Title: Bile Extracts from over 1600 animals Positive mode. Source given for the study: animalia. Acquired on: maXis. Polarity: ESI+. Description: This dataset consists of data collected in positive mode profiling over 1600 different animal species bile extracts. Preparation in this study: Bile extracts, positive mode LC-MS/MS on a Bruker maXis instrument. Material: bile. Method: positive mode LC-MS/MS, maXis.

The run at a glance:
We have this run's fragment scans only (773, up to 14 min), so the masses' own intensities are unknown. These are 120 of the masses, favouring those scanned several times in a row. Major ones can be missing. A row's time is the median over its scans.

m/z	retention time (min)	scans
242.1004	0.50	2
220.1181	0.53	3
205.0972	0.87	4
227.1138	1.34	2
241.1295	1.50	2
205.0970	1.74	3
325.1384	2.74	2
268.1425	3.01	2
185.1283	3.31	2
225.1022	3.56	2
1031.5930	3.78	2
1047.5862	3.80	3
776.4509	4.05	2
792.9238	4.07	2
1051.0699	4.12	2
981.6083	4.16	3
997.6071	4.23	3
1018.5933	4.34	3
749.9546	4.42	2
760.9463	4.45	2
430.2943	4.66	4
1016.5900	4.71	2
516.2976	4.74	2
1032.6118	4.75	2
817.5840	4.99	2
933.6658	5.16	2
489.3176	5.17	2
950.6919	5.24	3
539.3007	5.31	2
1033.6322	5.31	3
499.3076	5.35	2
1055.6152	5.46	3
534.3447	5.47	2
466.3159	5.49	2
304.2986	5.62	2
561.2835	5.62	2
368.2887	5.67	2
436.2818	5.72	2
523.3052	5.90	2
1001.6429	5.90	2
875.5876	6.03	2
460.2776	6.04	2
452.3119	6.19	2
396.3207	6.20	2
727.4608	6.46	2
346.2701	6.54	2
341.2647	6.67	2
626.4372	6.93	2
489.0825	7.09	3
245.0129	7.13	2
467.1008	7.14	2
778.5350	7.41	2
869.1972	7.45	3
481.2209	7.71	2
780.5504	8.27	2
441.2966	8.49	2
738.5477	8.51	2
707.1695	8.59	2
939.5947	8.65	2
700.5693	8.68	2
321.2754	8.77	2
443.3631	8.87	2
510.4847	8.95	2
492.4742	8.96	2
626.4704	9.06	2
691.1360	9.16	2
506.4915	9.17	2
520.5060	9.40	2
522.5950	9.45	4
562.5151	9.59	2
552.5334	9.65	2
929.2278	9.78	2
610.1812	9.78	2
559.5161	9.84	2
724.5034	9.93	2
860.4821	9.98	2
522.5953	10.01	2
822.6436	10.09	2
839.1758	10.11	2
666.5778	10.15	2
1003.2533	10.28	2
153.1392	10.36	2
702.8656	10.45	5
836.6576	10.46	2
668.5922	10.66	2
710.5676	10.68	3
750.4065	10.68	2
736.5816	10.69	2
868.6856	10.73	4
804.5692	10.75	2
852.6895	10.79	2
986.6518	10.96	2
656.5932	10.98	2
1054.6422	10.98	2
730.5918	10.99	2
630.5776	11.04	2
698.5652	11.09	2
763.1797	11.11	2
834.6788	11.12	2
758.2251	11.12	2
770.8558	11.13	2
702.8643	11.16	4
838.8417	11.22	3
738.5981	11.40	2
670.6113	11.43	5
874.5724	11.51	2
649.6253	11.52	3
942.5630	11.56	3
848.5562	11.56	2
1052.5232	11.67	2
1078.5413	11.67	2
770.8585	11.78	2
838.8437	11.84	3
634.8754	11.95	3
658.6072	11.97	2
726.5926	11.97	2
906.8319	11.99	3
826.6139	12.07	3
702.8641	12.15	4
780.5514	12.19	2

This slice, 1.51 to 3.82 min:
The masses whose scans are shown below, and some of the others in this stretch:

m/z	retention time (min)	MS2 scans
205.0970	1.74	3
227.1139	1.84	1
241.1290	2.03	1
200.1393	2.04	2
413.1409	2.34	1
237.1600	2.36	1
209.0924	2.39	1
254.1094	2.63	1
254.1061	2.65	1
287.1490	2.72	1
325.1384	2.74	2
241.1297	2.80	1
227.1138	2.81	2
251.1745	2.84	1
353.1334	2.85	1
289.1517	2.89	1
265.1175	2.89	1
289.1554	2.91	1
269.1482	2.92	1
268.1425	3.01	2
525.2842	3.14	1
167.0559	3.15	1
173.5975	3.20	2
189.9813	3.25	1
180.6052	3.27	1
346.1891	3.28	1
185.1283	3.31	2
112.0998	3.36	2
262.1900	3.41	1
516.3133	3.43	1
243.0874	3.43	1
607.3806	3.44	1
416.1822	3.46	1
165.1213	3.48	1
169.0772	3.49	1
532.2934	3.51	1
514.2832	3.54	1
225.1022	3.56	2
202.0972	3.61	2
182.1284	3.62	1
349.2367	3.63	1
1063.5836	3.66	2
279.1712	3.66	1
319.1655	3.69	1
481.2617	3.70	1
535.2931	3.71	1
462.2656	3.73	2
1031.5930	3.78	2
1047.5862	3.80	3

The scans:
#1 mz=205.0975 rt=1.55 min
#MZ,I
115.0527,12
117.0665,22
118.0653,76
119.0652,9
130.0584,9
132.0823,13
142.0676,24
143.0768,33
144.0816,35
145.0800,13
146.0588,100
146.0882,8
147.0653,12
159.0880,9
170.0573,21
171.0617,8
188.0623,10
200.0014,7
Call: [M+H]+ of C11H12N2O2; best candidate, uncertain: Tryptophan, NC(Cc1c[nH]c2ccccc12)C(=O)O. A better scan would help confirm this. (p = 0.54).
Structure candidates for C11H12N2O2 [M+H]+, most likely first:
- Tryptophan, NC(Cc1c[nH]c2ccccc12)C(=O)O: 0.54
- other: 0.46
Peaks:
- 115.0527: C9H7+
- 117.0665: C4H9N2O2+
- 118.0653: C8H8N+
- 144.0816: C10H10N+
- 146.0588: C9H8NO+

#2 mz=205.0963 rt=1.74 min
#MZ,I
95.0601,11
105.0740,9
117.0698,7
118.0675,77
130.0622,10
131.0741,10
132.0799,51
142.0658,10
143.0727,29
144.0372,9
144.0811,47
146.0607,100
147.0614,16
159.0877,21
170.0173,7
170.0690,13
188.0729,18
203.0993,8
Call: [M+H]+ of C11H12N2O2; best candidate, uncertain: Tryptophan, NC(Cc1c[nH]c2ccccc12)C(=O)O. (p = 0.68). Class: Indoles and derivatives.
Structure candidates for C11H12N2O2 [M+H]+, most likely first:
- Tryptophan, NC(Cc1c[nH]c2ccccc12)C(=O)O: 0.68
- other: 0.32
Peaks:
- 95.0601: C5H7N2+
- 117.0698: C9H9+
- 132.0799: C9H10N+
- 142.0658: C10H8N+
- 144.0811: C10H10N+
- 146.0607: C9H8NO+

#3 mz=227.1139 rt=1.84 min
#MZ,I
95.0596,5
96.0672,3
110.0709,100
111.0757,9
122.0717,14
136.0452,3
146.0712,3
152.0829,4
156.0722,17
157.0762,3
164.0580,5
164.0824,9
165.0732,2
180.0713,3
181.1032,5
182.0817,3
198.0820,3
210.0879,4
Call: Level 2: Carnosine | C9H14N4O3 | [M+H]+ | NCCC(=O)NC(Cc1cnc[nH]1)C(=O)O. Belongs to Organic acids and derivatives > Peptidomimetics.
Peaks:
- 95.0596: C5H7N2+
- 110.0709: C5H8N3+ histidine immonium
- 122.0717: C6H8N3+
- 146.0712: C8H8N3+
- 164.0824: C8H10N3O+
- 210.0879: C9H12N3O3+

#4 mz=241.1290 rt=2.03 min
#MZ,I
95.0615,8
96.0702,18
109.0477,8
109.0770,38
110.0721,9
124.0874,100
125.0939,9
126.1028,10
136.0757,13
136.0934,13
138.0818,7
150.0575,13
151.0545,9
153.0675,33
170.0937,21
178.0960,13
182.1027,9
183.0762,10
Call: Ion C10H17N4O3+, likely [M+H]+ of C10H16N4O3; structure open. (p = 0.93). Class: Peptidomimetics.
Structure candidates for C10H16N4O3 [M+H]+, most likely first:
- Balenine, Cn1cnc(CC(NC(=O)CCN)C(=O)O)c1: 0.06
- Anserine, Cn1cncc1CC(NC(=O)CCN)C(=O)O: 0.06
- 2-(3-aminopropanoylamino)-3-(4H-imidazol-4-yl)butanoic acid, CC(C1C=NC=N1)C(NC(=O)CCN)C(=O)O: 0.05
- other: 0.83
Peaks:
- 95.0615: C5H7N2+
- 109.0770: C6H9N2+
- 110.0721: C5H8N3+
- 124.0874: C6H10N3+
- 126.1028: C6H12N3+
- 136.0757: C8H10NO+
- 178.0960: C9H12N3O+
- 183.0762: C8H11N2O3+

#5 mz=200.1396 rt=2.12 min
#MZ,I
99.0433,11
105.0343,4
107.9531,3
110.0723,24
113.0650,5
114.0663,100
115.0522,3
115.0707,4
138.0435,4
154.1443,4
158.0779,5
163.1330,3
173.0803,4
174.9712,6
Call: Formula candidates: C9H18N3O2+, score 0.28.

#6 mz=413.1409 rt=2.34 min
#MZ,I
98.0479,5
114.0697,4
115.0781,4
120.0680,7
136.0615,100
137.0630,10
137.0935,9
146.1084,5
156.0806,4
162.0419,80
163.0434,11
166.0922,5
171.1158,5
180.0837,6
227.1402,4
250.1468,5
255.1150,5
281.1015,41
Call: [M+H]+ of C15H20N6O8. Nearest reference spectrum N6-Threonylcarbamoyladenosine, CC(O)C(NC(=O)Nc1ncnc2c1ncn2C1OC(CO)C(O)C1O)C(=O)O; the fit is partial, so an isomer is as likely. Class: Nucleosides, nucleotides, and analogues > Purine nucleosides.
Peaks:
- 162.0419: C6H4N5O+

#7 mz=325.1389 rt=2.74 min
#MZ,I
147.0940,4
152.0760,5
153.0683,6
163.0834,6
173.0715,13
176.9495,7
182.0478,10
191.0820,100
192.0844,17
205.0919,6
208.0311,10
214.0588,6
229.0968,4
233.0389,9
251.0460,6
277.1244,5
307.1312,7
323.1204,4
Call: Best ion formula, uncertain: C15H21N2O6+. The call may need more than this one scan. (p = 0.57).
Peaks:
- 153.0683: C12H9+
- 173.0715: C10H9N2O+
- 191.0820: C10H11N2O2+
- 229.0968: C13H13N2O2+
- 307.1312: C15H19N2O5+

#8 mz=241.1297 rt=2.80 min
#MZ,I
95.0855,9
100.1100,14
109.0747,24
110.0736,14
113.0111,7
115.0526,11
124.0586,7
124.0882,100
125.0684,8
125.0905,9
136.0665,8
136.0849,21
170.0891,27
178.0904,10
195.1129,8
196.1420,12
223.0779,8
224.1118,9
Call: Formula candidates: C10H17N4O3+, score 0.19. Precursor loses C2H8NO4P to 100.1100.

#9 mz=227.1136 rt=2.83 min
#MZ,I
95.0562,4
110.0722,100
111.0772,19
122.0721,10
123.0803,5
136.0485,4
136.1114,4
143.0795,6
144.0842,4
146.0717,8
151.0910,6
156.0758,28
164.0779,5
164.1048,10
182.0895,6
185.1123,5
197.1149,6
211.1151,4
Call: Ion C9H15N4O3+, likely [M+H]+ of C9H14N4O3; structure open. (p = 0.97). Class: Carboxylic acids and derivatives.
Structure candidates for C9H14N4O3 [M+H]+, most likely first:
- Carnosine, NCCC(=O)NC(Cc1cnc[nH]1)C(=O)O: 0.24
- NCCC(=O)NC(Cc1ncc[nH]1)C(=O)O: 0.23
- Alanylhistidine, CC(N)C(=O)NC(Cc1cnc[nH]1)C(=O)O: 0.05
- other: 0.48
Peaks:
- 110.0722: C5H8N3+
- 122.0721: C6H8N3+
- 146.0717: C8H8N3+
- 156.0758: C6H10N3O2+

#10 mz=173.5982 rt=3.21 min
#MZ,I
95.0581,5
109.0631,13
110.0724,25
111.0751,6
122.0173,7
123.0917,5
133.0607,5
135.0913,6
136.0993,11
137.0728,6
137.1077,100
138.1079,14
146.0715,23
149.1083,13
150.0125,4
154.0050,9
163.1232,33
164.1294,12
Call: Unassigned.

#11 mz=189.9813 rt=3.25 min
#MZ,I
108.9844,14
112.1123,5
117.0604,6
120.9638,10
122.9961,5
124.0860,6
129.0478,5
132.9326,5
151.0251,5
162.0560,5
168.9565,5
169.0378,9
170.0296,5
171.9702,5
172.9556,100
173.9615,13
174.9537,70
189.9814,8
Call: Composition C7H6Cl2NO+; not identified further. (p = 0.98). Class: Benzene and substituted derivatives.
Peaks:
- 171.9702: C7H4Cl2N+
- 172.9556: C7H3Cl2O+
- 189.9814: C7H6Cl2NO+ (precursor)

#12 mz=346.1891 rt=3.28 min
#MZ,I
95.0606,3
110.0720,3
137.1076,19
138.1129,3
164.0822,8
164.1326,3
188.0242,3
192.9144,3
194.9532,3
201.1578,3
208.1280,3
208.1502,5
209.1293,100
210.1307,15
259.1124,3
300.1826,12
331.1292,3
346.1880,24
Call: Formula candidates: C14H28N5O3S+, score 0.15. Precursor loses CH2O2 to 300.1826. By mass alone: 137.1076 C8H13N2+.

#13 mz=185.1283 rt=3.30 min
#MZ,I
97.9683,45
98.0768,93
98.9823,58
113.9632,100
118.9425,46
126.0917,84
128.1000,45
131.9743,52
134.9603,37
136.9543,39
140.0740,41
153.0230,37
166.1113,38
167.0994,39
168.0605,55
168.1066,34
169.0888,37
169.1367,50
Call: Best ion formula, uncertain: C9H17N2O2+. Much of the strong signal is not assigned to this ion.

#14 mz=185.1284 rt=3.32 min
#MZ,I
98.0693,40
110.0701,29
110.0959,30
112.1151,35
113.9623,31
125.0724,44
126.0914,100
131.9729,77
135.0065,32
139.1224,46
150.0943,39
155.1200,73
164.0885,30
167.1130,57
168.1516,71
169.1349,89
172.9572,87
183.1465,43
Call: Best ion formula, uncertain: C9H17N2O2+. Much of the strong signal is not assigned to this ion.

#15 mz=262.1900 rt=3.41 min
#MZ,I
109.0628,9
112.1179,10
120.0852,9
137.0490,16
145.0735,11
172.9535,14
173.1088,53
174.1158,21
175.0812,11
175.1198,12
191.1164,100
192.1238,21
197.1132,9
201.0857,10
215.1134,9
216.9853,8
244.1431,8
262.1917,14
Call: Formula candidates: C15H24N3O+, score 0.15.

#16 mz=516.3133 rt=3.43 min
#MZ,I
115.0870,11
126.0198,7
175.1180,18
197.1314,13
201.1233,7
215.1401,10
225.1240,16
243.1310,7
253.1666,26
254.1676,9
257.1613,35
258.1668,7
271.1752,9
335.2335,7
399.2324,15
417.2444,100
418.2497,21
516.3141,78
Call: Ion C22H42N7O7+, likely [M+H]+ of C22H41N7O7; structure open. (p = 0.86).
Peaks:
- 115.0870: C5H11N2O+
- 126.0198: C5H4NO3+
- 175.1180: C6H15N4O2+
- 197.1314: C15H17+
- 201.1233: C9H17N2O3+
- 215.1401: C10H19N2O3+
- 225.1240: C11H17N2O3+
- 243.1310: C6H19N4O6+
- 257.1613: C11H21N4O3+
- 271.1752: C12H23N4O3+
- 335.2335: C19H31N2O3+
- 399.2324: C17H31N6O5+
- 417.2444: C17H33N6O6+
- 516.3141: C22H42N7O7+ (precursor)

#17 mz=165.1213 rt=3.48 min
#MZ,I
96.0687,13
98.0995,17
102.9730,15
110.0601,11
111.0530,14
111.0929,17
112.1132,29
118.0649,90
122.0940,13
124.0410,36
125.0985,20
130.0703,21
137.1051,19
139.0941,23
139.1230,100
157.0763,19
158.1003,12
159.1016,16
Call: Not annotated.

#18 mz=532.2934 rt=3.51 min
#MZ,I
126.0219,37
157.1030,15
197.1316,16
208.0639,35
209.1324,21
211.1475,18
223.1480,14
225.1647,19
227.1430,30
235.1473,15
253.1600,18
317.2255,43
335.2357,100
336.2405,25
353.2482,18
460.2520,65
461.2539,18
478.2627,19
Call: Ion C26H46NO8S+, likely [M+H]+ of C26H45NO8S; structure open. (p = 0.99). Class: Steroids and steroid derivatives.
Structure candidates for C26H45NO8S [M+H]+, most likely first:
- CC(CCC(=O)NCCS(=O)(=O)O)C1CCC2(O)C3C(O)CC4CC(O)CC(O)C4(C)C3CCC12C: 0.04
- CC(CCC(=O)NCCS(=O)(=O)O)C1CCC2C3C(O)C(O)C4CC(O)CCC4(C)C3CC(O)C12C (in silico): 0.03
- CC(CCC(=O)NCCS(=O)(=O)O)C1CCC2C3C(O)CC4CC(O)CC(O)C4(C)C3CC(O)C12C (in silico): 0.03
- other: 0.90
Peaks:
- 126.0219: C2H8NO3S+
- 157.1030: C9H17S+
- 197.1316: C15H17+
- 208.0639: C7H14NO4S+
- 209.1324: C16H17+
- 211.1475: C16H19+
- 223.1480: C17H19+
- 227.1430: C16H19O+
- 235.1473: C18H19+
- 317.2255: C24H29+
- 335.2357: C24H31O+
- 460.2520: C26H38NO4S+
- 478.2627: C26H40NO5S+

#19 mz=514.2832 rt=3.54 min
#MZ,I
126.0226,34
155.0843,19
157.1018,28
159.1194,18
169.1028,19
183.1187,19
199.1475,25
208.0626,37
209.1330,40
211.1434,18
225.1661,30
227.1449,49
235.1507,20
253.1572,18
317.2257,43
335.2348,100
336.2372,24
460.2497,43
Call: Elutes with scan 18, and together they fit one molecule, C26H45NO8S, as [M+H]+ there and [M+H-H2O]+ here. The ion is then C26H44NO7S+.
Peaks:
- 126.0226: C2H8NO3S+
- 155.0843: C12H11+
- 157.1018: C12H13+
- 159.1194: C9H19S+
- 183.1187: C11H19S+
- 199.1475: C15H19+
- 208.0626: C7H14NO4S+
- 209.1330: C16H17+
- 225.1661: C14H25S+
- 235.1507: C15H23S+
- 253.1572: C18H21O+
- 317.2257: C24H29+
- 335.2348: C24H31O+
- 460.2497: C26H38NO4S+

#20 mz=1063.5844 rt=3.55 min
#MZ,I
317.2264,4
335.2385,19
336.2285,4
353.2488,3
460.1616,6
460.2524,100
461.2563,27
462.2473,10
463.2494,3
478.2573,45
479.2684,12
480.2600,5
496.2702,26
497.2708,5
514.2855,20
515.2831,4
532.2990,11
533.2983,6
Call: Composition C52H91N2O16S2+; not identified further. (p = 0.94) Class: Steroids and steroid derivatives.

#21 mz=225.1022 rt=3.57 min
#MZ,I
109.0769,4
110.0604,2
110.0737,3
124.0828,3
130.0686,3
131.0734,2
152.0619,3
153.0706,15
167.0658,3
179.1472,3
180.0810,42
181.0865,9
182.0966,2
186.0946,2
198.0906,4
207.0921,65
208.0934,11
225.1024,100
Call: Composition C14H13N2O+; not identified further. (p = 0.98).
Peaks:
- 109.0769: C6H9N2+
- 153.0706: C12H9+
- 180.0810: C13H10N+
- 198.0906: C13H12NO+
- 207.0921: C14H11N2+
- 225.1024: C14H13N2O+ (precursor)

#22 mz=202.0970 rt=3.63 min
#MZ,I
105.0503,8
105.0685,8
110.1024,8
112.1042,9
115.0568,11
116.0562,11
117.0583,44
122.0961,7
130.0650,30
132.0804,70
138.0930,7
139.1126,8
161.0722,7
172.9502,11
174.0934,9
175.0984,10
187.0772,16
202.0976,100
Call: Composition C11H12N3O+; not identified further. (p = 0.90).
Peaks:
- 105.0685: C8H9+
- 130.0650: C9H8N+
- 132.0804: C9H10N+
- 161.0722: C9H9N2O+
- 202.0976: C11H12N3O+ (precursor)

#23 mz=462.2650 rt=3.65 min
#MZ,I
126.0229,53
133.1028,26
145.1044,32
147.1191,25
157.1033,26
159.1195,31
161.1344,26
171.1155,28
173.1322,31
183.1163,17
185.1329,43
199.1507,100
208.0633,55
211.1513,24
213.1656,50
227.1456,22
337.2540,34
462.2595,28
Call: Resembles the [M+H-2H2O]+ spectrum of Taurodeoxycholic acid (CC(CCC(=O)NCCS(=O)(=O)O)C1CCC2C3CCC4CC(O)CCC4(C)C3CC(O)C12C, m/z 464.2829); the precursor differs by -H2. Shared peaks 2, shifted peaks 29. Ion formula C26H40NO4S+. Treat the relationship as a lead only.
Peaks:
- 126.0229: C2H8NO3S+
- 145.1044: C8H17S+
- 147.1191: C8H19S+
- 157.1033: C9H17S+
- 159.1195: C9H19S+
- 161.1344: C9H21S+
- 171.1155: C13H15+
- 173.1322: C13H17+
- 183.1163: C14H15+
- 185.1329: C14H17+
- 199.1507: C12H23S+
- 208.0633: C7H14NO4S+
- 211.1513: C13H23S+
- 227.1456: C13H23OS+

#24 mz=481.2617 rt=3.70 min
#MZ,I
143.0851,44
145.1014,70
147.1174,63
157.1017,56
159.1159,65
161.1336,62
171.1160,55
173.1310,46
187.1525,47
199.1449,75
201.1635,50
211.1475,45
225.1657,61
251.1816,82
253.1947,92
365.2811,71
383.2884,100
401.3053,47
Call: Best ion formula, uncertain: C26H41O6S+. Another ion of the same compound would help confirm this. (p = 0.84).
Peaks:
- 143.0851: C11H11+
- 145.1014: C11H13+
- 147.1174: C11H15+
- 157.1017: C12H13+
- 159.1159: C12H15+
- 161.1336: C12H17+
- 171.1160: C13H15+
- 173.1310: C13H17+
- 187.1525: C11H23S+
- 201.1635: C15H21+
- 211.1475: C16H19+
- 253.1947: C19H25+
- 401.3053: C26H41O3+

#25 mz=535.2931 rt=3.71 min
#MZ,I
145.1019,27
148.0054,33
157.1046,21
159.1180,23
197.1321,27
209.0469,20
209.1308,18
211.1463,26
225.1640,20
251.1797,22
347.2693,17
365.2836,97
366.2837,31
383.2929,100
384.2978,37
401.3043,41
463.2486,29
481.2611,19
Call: Ion C26H47O9S+, likely [M+H]+ of C26H46O9S; structure open. (p = 0.91). Class: Steroids and steroid derivatives.
Peaks:
- 145.1019: C11H13+
- 157.1046: C9H17S+
- 159.1180: C12H15+
- 197.1321: C15H17+
- 209.0469: C7H13O5S+
- 209.1308: C16H17+
- 211.1463: C16H19+
- 225.1640: C17H21+
- 251.1797: C19H23+
- 365.2836: C23H41OS+
- 401.3043: C23H45O3S+
- 463.2486: C26H39O5S+
- 481.2611: C26H41O6S+

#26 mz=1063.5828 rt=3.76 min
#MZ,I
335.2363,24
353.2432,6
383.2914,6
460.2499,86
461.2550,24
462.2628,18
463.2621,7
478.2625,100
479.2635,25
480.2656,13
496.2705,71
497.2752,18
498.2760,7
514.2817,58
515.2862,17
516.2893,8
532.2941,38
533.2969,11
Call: Composition C52H91N2O16S2+; not identified further. (p = 0.94) Class: Steroids and steroid derivatives.

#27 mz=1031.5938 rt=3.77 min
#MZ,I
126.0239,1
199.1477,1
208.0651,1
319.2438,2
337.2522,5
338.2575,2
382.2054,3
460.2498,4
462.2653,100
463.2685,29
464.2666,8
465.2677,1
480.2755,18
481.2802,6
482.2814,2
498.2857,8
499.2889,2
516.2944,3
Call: Composition C52H91N2O14S2+; not identified further. (p = 1.00) Class: Steroids and steroid derivatives.

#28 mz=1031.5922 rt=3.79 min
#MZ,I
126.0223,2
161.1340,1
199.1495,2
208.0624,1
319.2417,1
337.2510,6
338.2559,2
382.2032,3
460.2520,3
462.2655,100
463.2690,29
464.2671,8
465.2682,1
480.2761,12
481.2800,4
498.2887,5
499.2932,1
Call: Composition C52H91N2O14S2+; not identified further. (p = 1.00) Class: Steroids and steroid derivatives.

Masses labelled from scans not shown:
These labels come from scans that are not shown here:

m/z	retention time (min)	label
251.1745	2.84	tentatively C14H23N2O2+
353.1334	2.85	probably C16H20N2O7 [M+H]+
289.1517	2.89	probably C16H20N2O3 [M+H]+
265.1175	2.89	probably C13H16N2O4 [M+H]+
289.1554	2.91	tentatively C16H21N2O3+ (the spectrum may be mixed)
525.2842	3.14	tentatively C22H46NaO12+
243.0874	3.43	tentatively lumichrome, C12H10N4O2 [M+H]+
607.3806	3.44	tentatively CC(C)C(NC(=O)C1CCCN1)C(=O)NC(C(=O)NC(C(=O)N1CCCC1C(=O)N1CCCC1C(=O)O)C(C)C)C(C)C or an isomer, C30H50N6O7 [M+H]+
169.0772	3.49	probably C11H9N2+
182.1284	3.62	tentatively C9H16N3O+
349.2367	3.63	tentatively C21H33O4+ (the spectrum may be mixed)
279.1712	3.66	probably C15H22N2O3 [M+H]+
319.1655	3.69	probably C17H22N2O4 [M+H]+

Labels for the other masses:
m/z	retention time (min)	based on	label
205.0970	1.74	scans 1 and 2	tentatively Tryptophan, C11H12N2O2 [M+H]+
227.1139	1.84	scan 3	putatively Carnosine, C9H14N4O3 [M+H]+
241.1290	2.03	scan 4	probably C10H16N4O3 [M+H]+
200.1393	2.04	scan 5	not assigned
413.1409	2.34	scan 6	tentatively N6-Threonylcarbamoyladenosine or an isomer, C15H20N6O8 [M+H]+
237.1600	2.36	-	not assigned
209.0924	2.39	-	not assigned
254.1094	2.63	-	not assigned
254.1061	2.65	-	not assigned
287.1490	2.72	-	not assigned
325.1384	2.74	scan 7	tentatively C15H21N2O6+
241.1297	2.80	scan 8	not assigned
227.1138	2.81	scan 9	probably C9H14N4O3 [M+H]+
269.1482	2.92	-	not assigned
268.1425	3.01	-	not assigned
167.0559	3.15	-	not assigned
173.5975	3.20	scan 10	not assigned
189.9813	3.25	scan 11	C7H6Cl2NO+
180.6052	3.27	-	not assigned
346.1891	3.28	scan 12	not assigned
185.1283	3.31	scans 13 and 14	tentatively C9H17N2O2+ (the spectrum may be mixed)
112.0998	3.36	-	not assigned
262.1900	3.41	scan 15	not assigned
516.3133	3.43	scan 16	probably C22H41N7O7 [M+H]+
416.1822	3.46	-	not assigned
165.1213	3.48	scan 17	not assigned
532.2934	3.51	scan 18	probably C26H45NO8S [M+H]+
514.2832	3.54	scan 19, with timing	probably [M+H-H2O]+ of the molecule that gives 532.2934 (C26H45NO8S)
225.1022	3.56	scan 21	C14H13N2O+
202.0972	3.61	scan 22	C11H12N3O+
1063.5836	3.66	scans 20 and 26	C52H91N2O16S2+
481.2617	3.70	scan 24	tentatively C26H41O6S+
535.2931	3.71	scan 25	probably C26H46O9S [M+H]+
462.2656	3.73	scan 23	C26H40NO4S+
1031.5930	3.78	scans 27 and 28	C52H91N2O14S2+
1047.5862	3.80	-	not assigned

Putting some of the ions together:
- At 3.51 min, 2 masses probably come from one molecule, C26H45NO8S: 532.2934 [M+H]+ and 514.2832 [M+H-H2O]+.